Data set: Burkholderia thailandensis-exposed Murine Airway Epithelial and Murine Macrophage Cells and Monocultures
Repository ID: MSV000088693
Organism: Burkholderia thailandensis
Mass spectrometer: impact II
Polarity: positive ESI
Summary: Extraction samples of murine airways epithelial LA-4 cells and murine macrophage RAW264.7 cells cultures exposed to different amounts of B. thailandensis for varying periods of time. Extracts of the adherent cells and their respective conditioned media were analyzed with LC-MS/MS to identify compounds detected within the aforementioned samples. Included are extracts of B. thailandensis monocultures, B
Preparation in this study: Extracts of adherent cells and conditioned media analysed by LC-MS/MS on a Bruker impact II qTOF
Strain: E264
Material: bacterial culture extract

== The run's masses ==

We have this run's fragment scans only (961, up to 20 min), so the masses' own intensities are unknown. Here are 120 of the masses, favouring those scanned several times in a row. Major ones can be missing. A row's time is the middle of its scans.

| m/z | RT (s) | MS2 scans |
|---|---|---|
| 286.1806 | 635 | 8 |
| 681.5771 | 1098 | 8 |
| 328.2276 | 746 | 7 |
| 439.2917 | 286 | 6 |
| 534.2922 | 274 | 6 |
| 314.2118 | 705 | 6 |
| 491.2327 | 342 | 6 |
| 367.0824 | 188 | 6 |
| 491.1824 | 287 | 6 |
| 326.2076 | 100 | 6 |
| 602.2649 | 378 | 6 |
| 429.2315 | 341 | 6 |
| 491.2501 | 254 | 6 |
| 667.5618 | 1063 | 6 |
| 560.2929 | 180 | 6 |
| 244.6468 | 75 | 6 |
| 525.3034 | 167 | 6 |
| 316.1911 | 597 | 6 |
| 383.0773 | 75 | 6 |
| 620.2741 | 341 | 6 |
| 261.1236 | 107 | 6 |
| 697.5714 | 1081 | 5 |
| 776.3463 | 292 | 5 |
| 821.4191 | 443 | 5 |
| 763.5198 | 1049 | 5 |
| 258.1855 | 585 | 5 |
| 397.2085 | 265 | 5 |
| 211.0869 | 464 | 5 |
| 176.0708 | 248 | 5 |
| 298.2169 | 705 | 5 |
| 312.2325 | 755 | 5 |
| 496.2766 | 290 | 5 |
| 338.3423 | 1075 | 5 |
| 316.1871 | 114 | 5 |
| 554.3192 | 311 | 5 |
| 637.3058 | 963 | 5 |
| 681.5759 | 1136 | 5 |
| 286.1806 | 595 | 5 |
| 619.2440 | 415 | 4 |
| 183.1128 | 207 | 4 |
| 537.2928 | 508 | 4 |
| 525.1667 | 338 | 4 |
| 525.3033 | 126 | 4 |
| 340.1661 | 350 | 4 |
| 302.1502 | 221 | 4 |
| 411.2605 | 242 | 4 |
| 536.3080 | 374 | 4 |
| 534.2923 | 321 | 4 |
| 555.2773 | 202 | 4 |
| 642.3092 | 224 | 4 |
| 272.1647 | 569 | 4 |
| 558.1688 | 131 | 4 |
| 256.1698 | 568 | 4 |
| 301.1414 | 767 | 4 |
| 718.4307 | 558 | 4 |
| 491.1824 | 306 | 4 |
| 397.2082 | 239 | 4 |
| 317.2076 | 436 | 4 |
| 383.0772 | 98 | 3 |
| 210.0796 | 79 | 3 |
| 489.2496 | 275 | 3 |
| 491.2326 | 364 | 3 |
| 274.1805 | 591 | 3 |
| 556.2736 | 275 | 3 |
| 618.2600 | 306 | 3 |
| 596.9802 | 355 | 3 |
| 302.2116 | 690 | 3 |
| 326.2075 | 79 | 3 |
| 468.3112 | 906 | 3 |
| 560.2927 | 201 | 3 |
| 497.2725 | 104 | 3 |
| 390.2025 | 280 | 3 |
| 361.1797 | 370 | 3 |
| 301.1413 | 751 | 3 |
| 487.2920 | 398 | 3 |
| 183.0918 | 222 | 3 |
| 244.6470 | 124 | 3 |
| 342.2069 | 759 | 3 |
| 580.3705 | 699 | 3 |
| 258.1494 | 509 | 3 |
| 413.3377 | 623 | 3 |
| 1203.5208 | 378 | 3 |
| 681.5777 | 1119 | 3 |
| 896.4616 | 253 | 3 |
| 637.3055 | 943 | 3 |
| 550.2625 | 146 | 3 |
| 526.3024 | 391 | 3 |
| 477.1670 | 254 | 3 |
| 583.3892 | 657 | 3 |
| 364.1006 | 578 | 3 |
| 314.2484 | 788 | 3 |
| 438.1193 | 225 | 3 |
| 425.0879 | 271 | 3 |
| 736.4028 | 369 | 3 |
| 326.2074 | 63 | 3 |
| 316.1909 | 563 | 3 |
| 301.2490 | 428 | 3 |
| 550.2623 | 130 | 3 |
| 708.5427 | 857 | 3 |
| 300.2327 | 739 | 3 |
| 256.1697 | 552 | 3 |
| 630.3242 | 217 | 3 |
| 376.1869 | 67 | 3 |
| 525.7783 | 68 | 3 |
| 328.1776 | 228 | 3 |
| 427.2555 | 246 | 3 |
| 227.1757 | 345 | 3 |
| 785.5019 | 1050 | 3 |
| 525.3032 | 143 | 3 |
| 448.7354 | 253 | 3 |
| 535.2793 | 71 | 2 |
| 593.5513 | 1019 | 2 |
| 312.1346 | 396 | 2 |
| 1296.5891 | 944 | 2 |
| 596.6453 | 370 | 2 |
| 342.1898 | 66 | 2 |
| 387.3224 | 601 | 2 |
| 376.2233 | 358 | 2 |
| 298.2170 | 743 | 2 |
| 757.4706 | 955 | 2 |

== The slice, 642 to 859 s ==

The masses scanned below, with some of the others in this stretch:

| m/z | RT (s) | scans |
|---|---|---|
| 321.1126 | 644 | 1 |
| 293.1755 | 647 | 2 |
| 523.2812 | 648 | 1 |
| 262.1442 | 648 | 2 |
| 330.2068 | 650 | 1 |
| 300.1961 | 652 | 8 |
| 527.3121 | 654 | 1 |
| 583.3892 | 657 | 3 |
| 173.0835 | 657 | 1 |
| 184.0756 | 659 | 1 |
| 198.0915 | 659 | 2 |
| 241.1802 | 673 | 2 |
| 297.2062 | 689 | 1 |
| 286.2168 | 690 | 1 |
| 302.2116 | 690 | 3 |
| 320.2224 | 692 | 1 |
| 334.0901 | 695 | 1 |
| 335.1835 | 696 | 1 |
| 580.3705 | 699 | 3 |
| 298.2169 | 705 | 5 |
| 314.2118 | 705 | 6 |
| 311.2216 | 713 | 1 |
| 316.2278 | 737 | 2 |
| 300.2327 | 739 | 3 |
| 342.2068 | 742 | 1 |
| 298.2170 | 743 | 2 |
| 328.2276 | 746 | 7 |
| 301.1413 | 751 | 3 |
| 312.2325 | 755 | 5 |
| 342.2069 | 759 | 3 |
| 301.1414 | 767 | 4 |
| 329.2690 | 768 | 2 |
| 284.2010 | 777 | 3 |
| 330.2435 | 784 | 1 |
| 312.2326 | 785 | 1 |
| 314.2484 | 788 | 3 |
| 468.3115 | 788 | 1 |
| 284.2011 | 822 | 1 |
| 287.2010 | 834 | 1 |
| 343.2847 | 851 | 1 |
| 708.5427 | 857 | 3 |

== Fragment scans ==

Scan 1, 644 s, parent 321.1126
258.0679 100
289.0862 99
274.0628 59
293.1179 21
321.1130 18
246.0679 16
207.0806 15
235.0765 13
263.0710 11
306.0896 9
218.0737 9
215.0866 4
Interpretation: Likely formula C20H16O4 ([M+H]+, ion C20H17O4+). (p = 0.94).
Peak formulas, by exact mass: 207.0806: C15H11O+ | 246.0679: C17H10O2+• | 258.0679: C18H10O2+• | 263.0710: C17H11O3+ | 274.0628: C18H10O3+• | 289.0862: C19H13O3+ | 293.1179: C19H17O3+ | 321.1130: precursor
Ranked candidates for C20H16O4 [M+H]+: Betulinan A, COC1=C(c2ccccc2)C(=O)C(OC)=C(c2ccccc2)C1=O, p=0.13 | COC12OC1(OC)C1OC1c1c2c2ccccc2c2ccccc12, p=0.04 | something else, p=0.83

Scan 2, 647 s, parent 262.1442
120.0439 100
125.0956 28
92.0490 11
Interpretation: Likely formula C15H19NO3 ([M+H]+, ion C15H20NO3+). (p = 0.86). Class: Benzene and substituted derivatives.
Peak formulas, by exact mass: 92.0490: C6H6N+ | 120.0439: C7H6NO+ | 125.0956: C8H13O+

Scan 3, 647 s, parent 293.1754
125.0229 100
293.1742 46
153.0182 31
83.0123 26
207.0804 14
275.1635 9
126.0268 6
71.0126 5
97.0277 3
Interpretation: Ion formula C17H25O4+; adduct and structure open. (p = 0.99).
Peak formulas, by exact mass: 71.0126: C3H3O2+ | 83.0123: C4H3O2+ | 125.0229: C6H5O3+ | 153.0182: C7H5O4+ | 275.1635: C17H23O3+ | 293.1742: precursor

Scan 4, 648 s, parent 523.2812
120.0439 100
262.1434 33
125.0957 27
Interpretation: Comes out with scan 2, and together they fit one molecule, C15H19NO3, as [M+H]+ there and [2M+H]+ here. So this ion is probably C30H39N2O6+.
Peak formulas, by exact mass: 120.0439: C7H6NO+ | 125.0957: C8H13O+ | 262.1434: C15H20NO3+

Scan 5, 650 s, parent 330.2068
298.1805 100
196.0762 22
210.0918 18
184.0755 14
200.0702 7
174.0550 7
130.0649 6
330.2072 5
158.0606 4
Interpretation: Best ion formula, uncertain: C20H28NO3+. (p = 0.70).
Peak formulas, by exact mass: 130.0649: C9H8N+ | 174.0550: C10H8NO2+ | 184.0755: C12H10NO+ | 200.0702: C12H10NO2+ | 298.1805: C19H24NO2+ | 330.2072: precursor
Ranked candidates for C20H27NO3 [M+H]+: CCCCCCCCCc1[nH]c2ccccc2c(=O)c1C(=O)OC (in silico), p=0.07 | CCCCCCCCCC(=O)c1c(C(=O)OC)[nH]c2ccccc12 (in silico), p=0.05 | something else, p=0.88

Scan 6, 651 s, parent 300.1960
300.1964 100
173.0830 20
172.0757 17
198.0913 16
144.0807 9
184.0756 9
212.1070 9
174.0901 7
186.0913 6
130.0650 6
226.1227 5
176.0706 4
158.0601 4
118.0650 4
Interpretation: C19H25NO2, [M+H]+, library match (level 2). SMILES CCCCCCC=CCc1c(C)c(O)c2ccccc2[n+]1[O-].
Peak formulas, by exact mass: 118.0650: C8H8N+ | 130.0650: C9H8N+ | 144.0807: C10H10N+ | 158.0601: C10H8NO+ | 172.0757: C11H10NO+ | 173.0830: C11H11NO+• | 176.0706: C10H10NO2+ | 184.0756: C12H10NO+ | 186.0913: C12H12NO+ | 198.0913: C13H12NO+ | 212.1070: C14H14NO+ | 226.1227: C15H16NO+ | 300.1964: precursor

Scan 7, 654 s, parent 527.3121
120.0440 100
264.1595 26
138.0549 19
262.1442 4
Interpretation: Best ion formula, uncertain: C30H43N2O6+. (p = 0.81).
Peak formulas, by exact mass: 120.0440: C7H6NO+ | 138.0549: C7H8NO2+ | 262.1442: C15H20NO3+ | 264.1595: C15H22NO3+
Ranked candidates for C15H21NO3 [2M+H]+: N-octanoylanthranilic acid, CCCCCCCC(=O)Nc1ccccc1C(=O)O, p=0.26 | octanoyl 2-aminobenzoate, CCCCCCCC(=O)OC(=O)c1ccccc1N, p=0.05 | something else, p=0.69

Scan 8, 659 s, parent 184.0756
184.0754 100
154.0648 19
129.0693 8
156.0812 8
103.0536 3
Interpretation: Likely formula C12H9NO ([M+H]+, ion C12H10NO+). (p = 0.97).
Peak formulas, by exact mass: 103.0536: C8H7+ | 129.0693: C10H9+ | 154.0648: C11H8N+ | 156.0812: C11H10N+ | 184.0754: precursor

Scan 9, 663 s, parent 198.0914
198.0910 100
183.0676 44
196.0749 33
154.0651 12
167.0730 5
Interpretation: Likely formula C13H11NO ([M+H]+, ion C13H12NO+). (p = 0.86).
Peak formulas, by exact mass: 154.0651: C11H8N+ | 167.0730: C12H9N+• | 183.0676: C12H9NO+• | 198.0910: precursor
Ranked candidates for C13H11NO [M+H]+: 2,10-dihydro-1H-acridin-9-one, O=c1c2c([nH]c3ccccc13)C=CCC2, p=0.10 | 3-methyl-9H-carbazol-2-ol, Cc1cc2c(cc1O)[nH]c1ccccc12, p=0.03 | something else, p=0.87

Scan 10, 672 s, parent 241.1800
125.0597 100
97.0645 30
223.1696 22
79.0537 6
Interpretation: Ion formula C14H25O3+; adduct and structure open. (p = 1.00).
Peak formulas, by exact mass: 79.0537: C6H7+ | 97.0645: C6H9O+ | 125.0597: C7H9O2+ | 223.1696: C14H23O2+

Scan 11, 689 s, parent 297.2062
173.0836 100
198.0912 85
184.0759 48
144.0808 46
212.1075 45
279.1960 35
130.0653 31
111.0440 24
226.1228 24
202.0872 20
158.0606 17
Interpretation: Precursor loses H2O to 279.1960. Fragments with one fitting formula: 144.0808 C10H10N+, 130.0653 C9H8N+, 111.0440 C6H7O2+.

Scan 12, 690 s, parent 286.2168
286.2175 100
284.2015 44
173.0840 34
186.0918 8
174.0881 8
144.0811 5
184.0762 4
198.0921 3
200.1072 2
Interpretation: [M+H]+ of C19H27NO, probably HMNQ, CCCCCCCCCc1[nH]c2ccccc2c(=O)c1C.

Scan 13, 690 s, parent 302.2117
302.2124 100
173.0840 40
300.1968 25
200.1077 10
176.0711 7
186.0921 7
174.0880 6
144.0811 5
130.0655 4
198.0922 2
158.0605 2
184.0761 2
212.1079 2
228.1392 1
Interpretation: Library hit: CCCCCCCCCc1c(C)c(O)c2ccccc2[n+]1[O-]; C19H27NO2; [M+H]+.
Peak formulas, by exact mass: 130.0655: C9H8N+ | 144.0811: C10H10N+ | 158.0605: C10H8NO+ | 173.0840: C11H11NO+• | 176.0711: C10H10NO2+ | 186.0921: C12H12NO+ | 200.1077: C13H14NO+ | 228.1392: C15H18NO+ | 302.2124: precursor

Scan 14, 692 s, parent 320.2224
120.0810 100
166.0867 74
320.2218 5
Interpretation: Likely formula C19H29NO3 ([M+H]+, ion C19H30NO3+). (p = 0.90). Class: Carboxylic acids and derivatives.
Peak formulas, by exact mass: 120.0810: C8H10N+ | 166.0867: C9H12NO2+ | 320.2218: precursor
Ranked candidates for C19H29NO3 [M+H]+: Phe-C10:0, CCCCCCCCCC(=O)NC(Cc1ccccc1)C(=O)O, p=0.22 | something else, p=0.78

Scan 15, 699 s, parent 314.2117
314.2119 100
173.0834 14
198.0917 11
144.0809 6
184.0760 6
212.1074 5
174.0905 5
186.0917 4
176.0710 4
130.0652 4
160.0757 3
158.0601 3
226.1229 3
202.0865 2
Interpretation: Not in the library, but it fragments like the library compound (CCCCCCC=CCc1c(C)c(O)c2ccccc2[n+]1[O-]) offset by +14.0157 = +CH2. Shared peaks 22, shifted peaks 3. Likely C20H27NO2, observed as [M+H]+. Most simply one more CH2 (methylated form or homolog), position undetermined. The scaffold is a hypothesis.
Peak formulas, by exact mass: 130.0652: C9H8N+ | 144.0809: C10H10N+ | 158.0601: C10H8NO+ | 160.0757: C10H10NO+ | 173.0834: C11H11NO+• | 174.0905: C11H12NO+ | 176.0710: C10H10NO2+ | 184.0760: C12H10NO+ | 186.0917: C12H12NO+ | 198.0917: C13H12NO+ | 202.0865: C12H12NO2+ | 212.1074: C14H14NO+ | 226.1229: C15H16NO+ | 314.2119: precursor

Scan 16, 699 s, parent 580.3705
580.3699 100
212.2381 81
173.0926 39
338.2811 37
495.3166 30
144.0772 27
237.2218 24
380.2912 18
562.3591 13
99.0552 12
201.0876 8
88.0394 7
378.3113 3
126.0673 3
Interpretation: Precursor loses H2O to 562.3591. Fragments with one fitting formula: 144.0772 C5H10N3O2+, 99.0552 C4H7N2O+, 88.0394 C3H6NO2+.

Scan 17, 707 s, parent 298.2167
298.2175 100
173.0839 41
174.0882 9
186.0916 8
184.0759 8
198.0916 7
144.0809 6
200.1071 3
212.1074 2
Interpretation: Likely formula C20H27NO ([M+H]+, ion C20H28NO+). (p = 0.97). Class: Quinolines and derivatives.
Peak formulas, by exact mass: 144.0809: C10H10N+ | 173.0839: C11H11NO+• | 184.0759: C12H10NO+ | 186.0916: C12H12NO+ | 198.0916: C13H12NO+ | 200.1071: C13H14NO+ | 212.1074: C14H14NO+ | 298.2175: precursor
Ranked candidates for C20H27NO [M+H]+: 2-dec-2-enyl-3-methyl-1H-quinolin-4-one, CCCCCCCC=CCc1[nH]c2ccccc2c(=O)c1C (in silico), p=0.08 | 3-ethyl-2-non-2-enyl-1H-quinolin-4-one, CCCCCCC=CCc1[nH]c2ccccc2c(=O)c1CC, p=0.07 | 1,3-dimethyl-2-[(E)-non-2-enyl]quinolin-4-one, CCCCCCC=CCc1c(C)c(=O)c2ccccc2n1C, p=0.04 | something else, p=0.81

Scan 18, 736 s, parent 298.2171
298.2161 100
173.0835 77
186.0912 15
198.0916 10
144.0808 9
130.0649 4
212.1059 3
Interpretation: Likely formula C20H27NO ([M+H]+, ion C20H28NO+). (p = 0.94). Class: Quinolines and derivatives.
Peak formulas, by exact mass: 130.0649: C9H8N+ | 144.0808: C10H10N+ | 173.0835: C11H11NO+• | 186.0912: C12H12NO+ | 198.0916: C13H12NO+ | 298.2161: precursor
Ranked candidates for C20H27NO [M+H]+: 2-dec-2-enyl-3-methyl-1H-quinolin-4-one, CCCCCCCC=CCc1[nH]c2ccccc2c(=O)c1C (in silico), p=0.08 | 3-ethyl-2-non-2-enyl-1H-quinolin-4-one, CCCCCCC=CCc1[nH]c2ccccc2c(=O)c1CC, p=0.07 | 1,3-dimethyl-2-[(E)-non-2-enyl]quinolin-4-one, CCCCCCC=CCc1c(C)c(=O)c2ccccc2n1C, p=0.04 | something else, p=0.81

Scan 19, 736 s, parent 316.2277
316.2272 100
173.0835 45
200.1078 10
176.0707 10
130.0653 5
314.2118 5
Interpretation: Likely formula C20H29NO2 ([M+H]+, ion C20H30NO2+). (p = 0.97). Class: Quinolines and derivatives.
Peak formulas, by exact mass: 130.0653: C9H8N+ | 173.0835: C11H11NO+• | 176.0707: C10H10NO2+ | 200.1078: C13H14NO+ | 316.2272: precursor
Ranked candidates for C20H29NO2 [M+H]+: 2-decyl-1-hydroxy-3-methylquinolin-4-one, CCCCCCCCCCc1c(C)c(=O)c2ccccc2n1O, p=0.25 | 3-decyl-1-hydroxy-2-methylquinolin-4-one, CCCCCCCCCCc1c(C)n(O)c2ccccc2c1=O, p=0.07 | 1-methoxy-3-methyl-2-nonylquinolin-4-one, CCCCCCCCCc1c(C)c(=O)c2ccccc2n1OC, p=0.06 | something else, p=0.62

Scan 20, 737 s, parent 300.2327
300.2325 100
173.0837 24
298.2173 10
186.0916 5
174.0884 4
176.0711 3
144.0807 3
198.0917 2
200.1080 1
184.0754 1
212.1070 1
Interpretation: Likely formula C20H29NO ([M+H]+, ion C20H30NO+). (p = 0.99). Class: Quinolines and derivatives.
Peak formulas, by exact mass: 144.0807: C10H10N+ | 173.0837: C11H11NO+• | 186.0916: C12H12NO+ | 300.2325: precursor
Ranked candidates for C20H29NO [M+H]+: 2-decyl-3-methyl-1H-quinolin-4-one, CCCCCCCCCCc1[nH]c2ccccc2c(=O)c1C (in silico), p=0.19 | 2-Undecyl-4(1H)-quinolinone, CCCCCCCCCCCc1cc(=O)c2ccccc2[nH]1, p=0.04 | CCCCCCCCCCc1cc(OC)c2ccccc2n1, p=0.04 | 2-(6,7-dimethyloctyl)-3-methyl-1H-quinolin-4-one, Cc1c(CCCCCC(C)C(C)C)[nH]c2ccccc2c1=O, p=0.04 | 1-methyl-2-n-decylquinolin-4(1h)-one, CCCCCCCCCCc1cc(=O)c2ccccc2n1C, p=0.03 | something else, p=0.66

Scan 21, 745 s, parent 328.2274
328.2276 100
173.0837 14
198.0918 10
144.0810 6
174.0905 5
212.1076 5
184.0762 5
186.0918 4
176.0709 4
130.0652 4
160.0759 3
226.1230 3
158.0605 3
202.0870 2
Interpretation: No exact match. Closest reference: a known compound, CCCCCCC=CCc1c(C)c(O)c2ccccc2[n+]1[O-] ([M+H]+ 300.1958), shifted by +28.0313 (+C2H4). (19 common, 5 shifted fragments) Ion C21H30NO2+, neutral C21H29NO2. Treat the relationship as a lead only.
Peak formulas, by exact mass: 130.0652: C9H8N+ | 144.0810: C10H10N+ | 158.0605: C10H8NO+ | 160.0759: C10H10NO+ | 173.0837: C11H11NO+• | 174.0905: C11H12NO+ | 176.0709: C10H10NO2+ | 184.0762: C12H10NO+ | 186.0918: C12H12NO+ | 198.0918: C13H12NO+ | 202.0870: C12H12NO2+ | 212.1076: C14H14NO+ | 226.1230: C15H16NO+ | 328.2276: precursor

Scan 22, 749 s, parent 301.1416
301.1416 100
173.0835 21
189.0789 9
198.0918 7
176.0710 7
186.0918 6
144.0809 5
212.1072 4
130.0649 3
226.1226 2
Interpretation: Probably not a sample metabolite as such: calcium adduct ion, CaC10H26N2O4Na+. (p = 0.57)

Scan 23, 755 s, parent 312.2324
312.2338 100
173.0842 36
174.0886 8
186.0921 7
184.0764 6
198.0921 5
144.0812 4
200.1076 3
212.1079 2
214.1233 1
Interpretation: [M+H]+ of C21H29NO; a weak lead is CCCCCCCCC=CCc1[nH]c2ccccc2c(=O)c1C or something close to it. (p = 0.56). Class: Quinolines and derivatives.
Peak formulas, by exact mass: 144.0812: C10H10N+ | 173.0842: C11H11NO+• | 184.0764: C12H10NO+ | 186.0921: C12H12NO+ | 198.0921: C13H12NO+ | 200.1076: C13H14NO+ | 212.1079: C14H14NO+ | 312.2338: precursor

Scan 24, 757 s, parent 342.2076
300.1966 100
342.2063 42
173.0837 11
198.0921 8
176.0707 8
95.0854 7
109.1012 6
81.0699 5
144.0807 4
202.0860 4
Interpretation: Ion formula C21H28NO3+; adduct and structure open. (p = 0.94). Class: Quinolines and derivatives.
Peak formulas, by exact mass: 81.0699: C6H9+ | 95.0854: C7H11+ | 109.1012: C8H13+ | 173.0837: C11H11NO+• | 176.0707: C10H10NO2+ | 198.0921: C13H12NO+ | 300.1966: C19H26NO2+ | 342.2063: precursor

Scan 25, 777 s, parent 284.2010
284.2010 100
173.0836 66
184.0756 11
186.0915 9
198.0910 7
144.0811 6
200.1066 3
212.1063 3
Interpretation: Tentatively 3-methyl-2-[(E)-non-2-enyl]-1H-quinolin-4-one, CCCCCCC=CCc1[nH]c2ccccc2c(=O)c1C (C19H25NO, [M+H]+). (p = 0.61). Class: Quinolines and derivatives.
Peak formulas, by exact mass: 144.0811: C10H10N+ | 173.0836: C11H11NO+• | 184.0756: C12H10NO+ | 186.0915: C12H12NO+ | 198.0910: C13H12NO+ | 200.1066: C13H14NO+ | 212.1063: C14H14NO+ | 284.2010: precursor
Ranked candidates for C19H25NO [M+H]+: 3-methyl-2-[(E)-non-2-enyl]-1H-quinolin-4-one, CCCCCCC=CCc1[nH]c2ccccc2c(=O)c1C, p=0.61 | 2-methyl-3-[(Z)-non-2-enyl]-1H-quinolin-4-one, CCCCCCC=CCc1c(C)[nH]c2ccccc2c1=O, p=0.06 | something else, p=0.33

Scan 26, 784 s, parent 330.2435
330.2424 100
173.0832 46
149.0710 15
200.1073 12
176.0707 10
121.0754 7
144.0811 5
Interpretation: Best ion formula, uncertain: C21H32NO2+. (p = 0.61). Class: Quinolines and derivatives.
Peak formulas, by exact mass: 144.0811: C10H10N+ | 173.0832: C11H11NO+• | 176.0707: C10H10NO2+ | 200.1073: C13H14NO+ | 330.2424: precursor
Ranked candidates for C21H31NO2 [M+H]+: 1-hydroxy-3-methyl-2-undecylquinolin-4-one, CCCCCCCCCCCc1c(C)c(=O)c2ccccc2n1O, p=0.33 | 1-hydroxy-2-methyl-3-undecylquinolin-4-one, CCCCCCCCCCCc1c(C)n(O)c2ccccc2c1=O, p=0.07 | 2-dodecyl-1-hydroxyquinolin-4-one, CCCCCCCCCCCCc1cc(=O)c2ccccc2n1O, p=0.05 | something else, p=0.55

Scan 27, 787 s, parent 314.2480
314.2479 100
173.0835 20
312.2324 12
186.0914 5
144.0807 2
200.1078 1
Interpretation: Likely 3-methyl-2-undecyl-1H-quinolin-4-one, CCCCCCCCCCCc1[nH]c2ccccc2c(=O)c1C or a close isomer (C21H31NO, [M+H]+). (p = 0.70).
Peak formulas, by exact mass: 144.0807: C10H10N+ | 173.0835: C11H11NO+• | 186.0914: C12H12NO+ | 200.1078: C13H14NO+ | 314.2479: precursor

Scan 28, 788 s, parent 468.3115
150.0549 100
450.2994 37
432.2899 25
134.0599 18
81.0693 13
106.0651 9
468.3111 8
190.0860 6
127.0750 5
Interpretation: Likely formula C29H41NO4 ([M+H]+, ion C29H42NO4+). (p = 0.88). Class: Prenol lipids.
Peak formulas, by exact mass: 81.0693: C6H9+ | 106.0651: C7H8N+ | 127.0750: C7H11O2+ | 134.0599: C8H8NO+ | 150.0549: C8H8NO2+ | 190.0860: C11H12NO2+ | 432.2899: C29H38NO2+ | 450.2994: C29H40NO3+ | 468.3111: precursor
Ranked candidates for C29H41NO4 [M+H]+: Xanthomonic acid, CC(=CCCC(C)=CCc1cc(C(=O)O)ccc1N)CCC=C(C)CCC=C(C)CCC(=O)O, p=0.48 | something else, p=0.52

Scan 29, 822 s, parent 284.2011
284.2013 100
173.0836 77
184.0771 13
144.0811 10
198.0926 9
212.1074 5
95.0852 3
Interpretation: Likely formula C19H25NO ([M+H]+, ion C19H26NO+). (p = 0.96). Class: Quinolines and derivatives.
Peak formulas, by exact mass: 144.0811: C10H10N+ | 173.0836: C11H11NO+• | 212.1074: C14H14NO+ | 284.2013: precursor
Ranked candidates for C19H25NO [M+H]+: 3-methyl-2-[(E)-non-2-enyl]-1H-quinolin-4-one, CCCCCCC=CCc1[nH]c2ccccc2c(=O)c1C, p=0.48 | something else, p=0.52

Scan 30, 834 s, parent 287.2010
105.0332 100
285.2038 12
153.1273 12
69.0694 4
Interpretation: Best ion formula, uncertain: C19H27O2+. (p = 0.76).
Peak formulas, by exact mass: 69.0694: C5H9+ | 105.0332: C7H5O+ | 153.1273: C10H17O+

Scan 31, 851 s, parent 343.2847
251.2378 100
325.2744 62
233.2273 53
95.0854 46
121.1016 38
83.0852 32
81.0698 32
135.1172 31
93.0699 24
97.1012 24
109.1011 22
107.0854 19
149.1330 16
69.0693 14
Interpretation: Lipid MG 17:1 (C20H38O4, [M+H]+); chains and positions are not fixed. (p = 0.97).
Peak formulas, by exact mass: 69.0693: C5H9+ | 81.0698: C6H9+ | 83.0852: C6H11+ | 93.0699: C7H9+ | 95.0854: C7H11+ | 97.1012: C7H13+ | 107.0854: C8H11+ | 109.1011: C8H13+ | 121.1016: C9H13+ | 135.1172: C10H15+ | 149.1330: C11H17+ | 251.2378: C17H31O+ | 325.2744: C20H37O3+

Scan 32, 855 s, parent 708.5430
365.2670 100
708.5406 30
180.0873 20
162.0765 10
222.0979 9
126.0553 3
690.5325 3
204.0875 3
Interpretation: Ion formula C41H74NO8+; adduct and structure open.

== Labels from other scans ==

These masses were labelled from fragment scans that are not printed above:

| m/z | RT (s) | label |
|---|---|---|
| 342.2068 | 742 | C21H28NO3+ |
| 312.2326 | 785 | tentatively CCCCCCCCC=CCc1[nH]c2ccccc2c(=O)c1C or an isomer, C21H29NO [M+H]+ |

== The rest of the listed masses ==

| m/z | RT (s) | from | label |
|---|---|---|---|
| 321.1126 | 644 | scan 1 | probably C20H16O4 [M+H]+ |
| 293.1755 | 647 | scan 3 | C17H25O4+ |
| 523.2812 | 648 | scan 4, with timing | probably [2M+H]+ of the molecule that gives 262.1442 (C15H19NO3) |
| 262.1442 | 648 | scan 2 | probably C15H19NO3 [M+H]+ |
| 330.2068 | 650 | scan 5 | tentatively C20H28NO3+ |
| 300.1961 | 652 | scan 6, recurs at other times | putatively CCCCCCC=CCc1c(C)c(O)c2ccccc2[n+]1[O-], C19H25NO2 [M+H]+ (perhaps background, or a peak's tail) |
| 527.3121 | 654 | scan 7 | tentatively C30H43N2O6+ |
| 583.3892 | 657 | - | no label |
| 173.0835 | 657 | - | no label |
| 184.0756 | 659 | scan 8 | probably C12H9NO [M+H]+ |
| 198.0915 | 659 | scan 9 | probably C13H11NO [M+H]+ |
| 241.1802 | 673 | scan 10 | C14H25O3+ |
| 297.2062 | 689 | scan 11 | no label |
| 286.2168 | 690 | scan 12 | likely HMNQ, C19H27NO [M+H]+ |
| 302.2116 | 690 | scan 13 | putatively CCCCCCCCCc1c(C)c(O)c2ccccc2[n+]1[O-], C19H27NO2 [M+H]+ |
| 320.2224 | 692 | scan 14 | probably C19H29NO3 [M+H]+ |
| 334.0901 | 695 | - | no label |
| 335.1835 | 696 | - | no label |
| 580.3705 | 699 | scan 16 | no label |
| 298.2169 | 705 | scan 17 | probably C20H27NO [M+H]+ |
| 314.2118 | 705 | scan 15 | probably C20H27NO2 [M+H]+ |
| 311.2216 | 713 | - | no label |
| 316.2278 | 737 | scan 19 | probably C20H29NO2 [M+H]+ |
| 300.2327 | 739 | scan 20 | probably C20H29NO [M+H]+ |
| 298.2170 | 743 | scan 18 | probably C20H27NO [M+H]+ |
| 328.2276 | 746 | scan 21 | probably C21H29NO2 [M+H]+ |
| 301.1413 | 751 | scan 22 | probably a calcium adduct ion |
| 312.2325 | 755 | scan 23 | tentatively CCCCCCCCC=CCc1[nH]c2ccccc2c(=O)c1C or an isomer, C21H29NO [M+H]+ |
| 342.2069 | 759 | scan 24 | C21H28NO3+ |
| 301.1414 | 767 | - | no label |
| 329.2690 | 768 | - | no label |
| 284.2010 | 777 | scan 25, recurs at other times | tentatively 3-methyl-2-[(E)-non-2-enyl]-1H-quinolin-4-one, C19H25NO [M+H]+ (perhaps background, or a peak's tail) |
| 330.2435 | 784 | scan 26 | tentatively C21H32NO2+ |
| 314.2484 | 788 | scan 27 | likely 3-methyl-2-undecyl-1H-quinolin-4-one or an isomer, C21H31NO [M+H]+ |
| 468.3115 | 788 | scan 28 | probably C29H41NO4 [M+H]+ |
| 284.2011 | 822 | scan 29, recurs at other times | probably C19H25NO [M+H]+ (perhaps background, or a peak's tail) |
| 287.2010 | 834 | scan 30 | tentatively C19H27O2+ |
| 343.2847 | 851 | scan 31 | MG 17:1, C20H38O4 [M+H]+ |
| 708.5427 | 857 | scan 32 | probably C41H74NO8+ |

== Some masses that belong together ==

- At 648 s, 2 masses probably come from one molecule, C15H19NO3: 262.1442 [M+H]+ and 523.2812 [2M+H]+.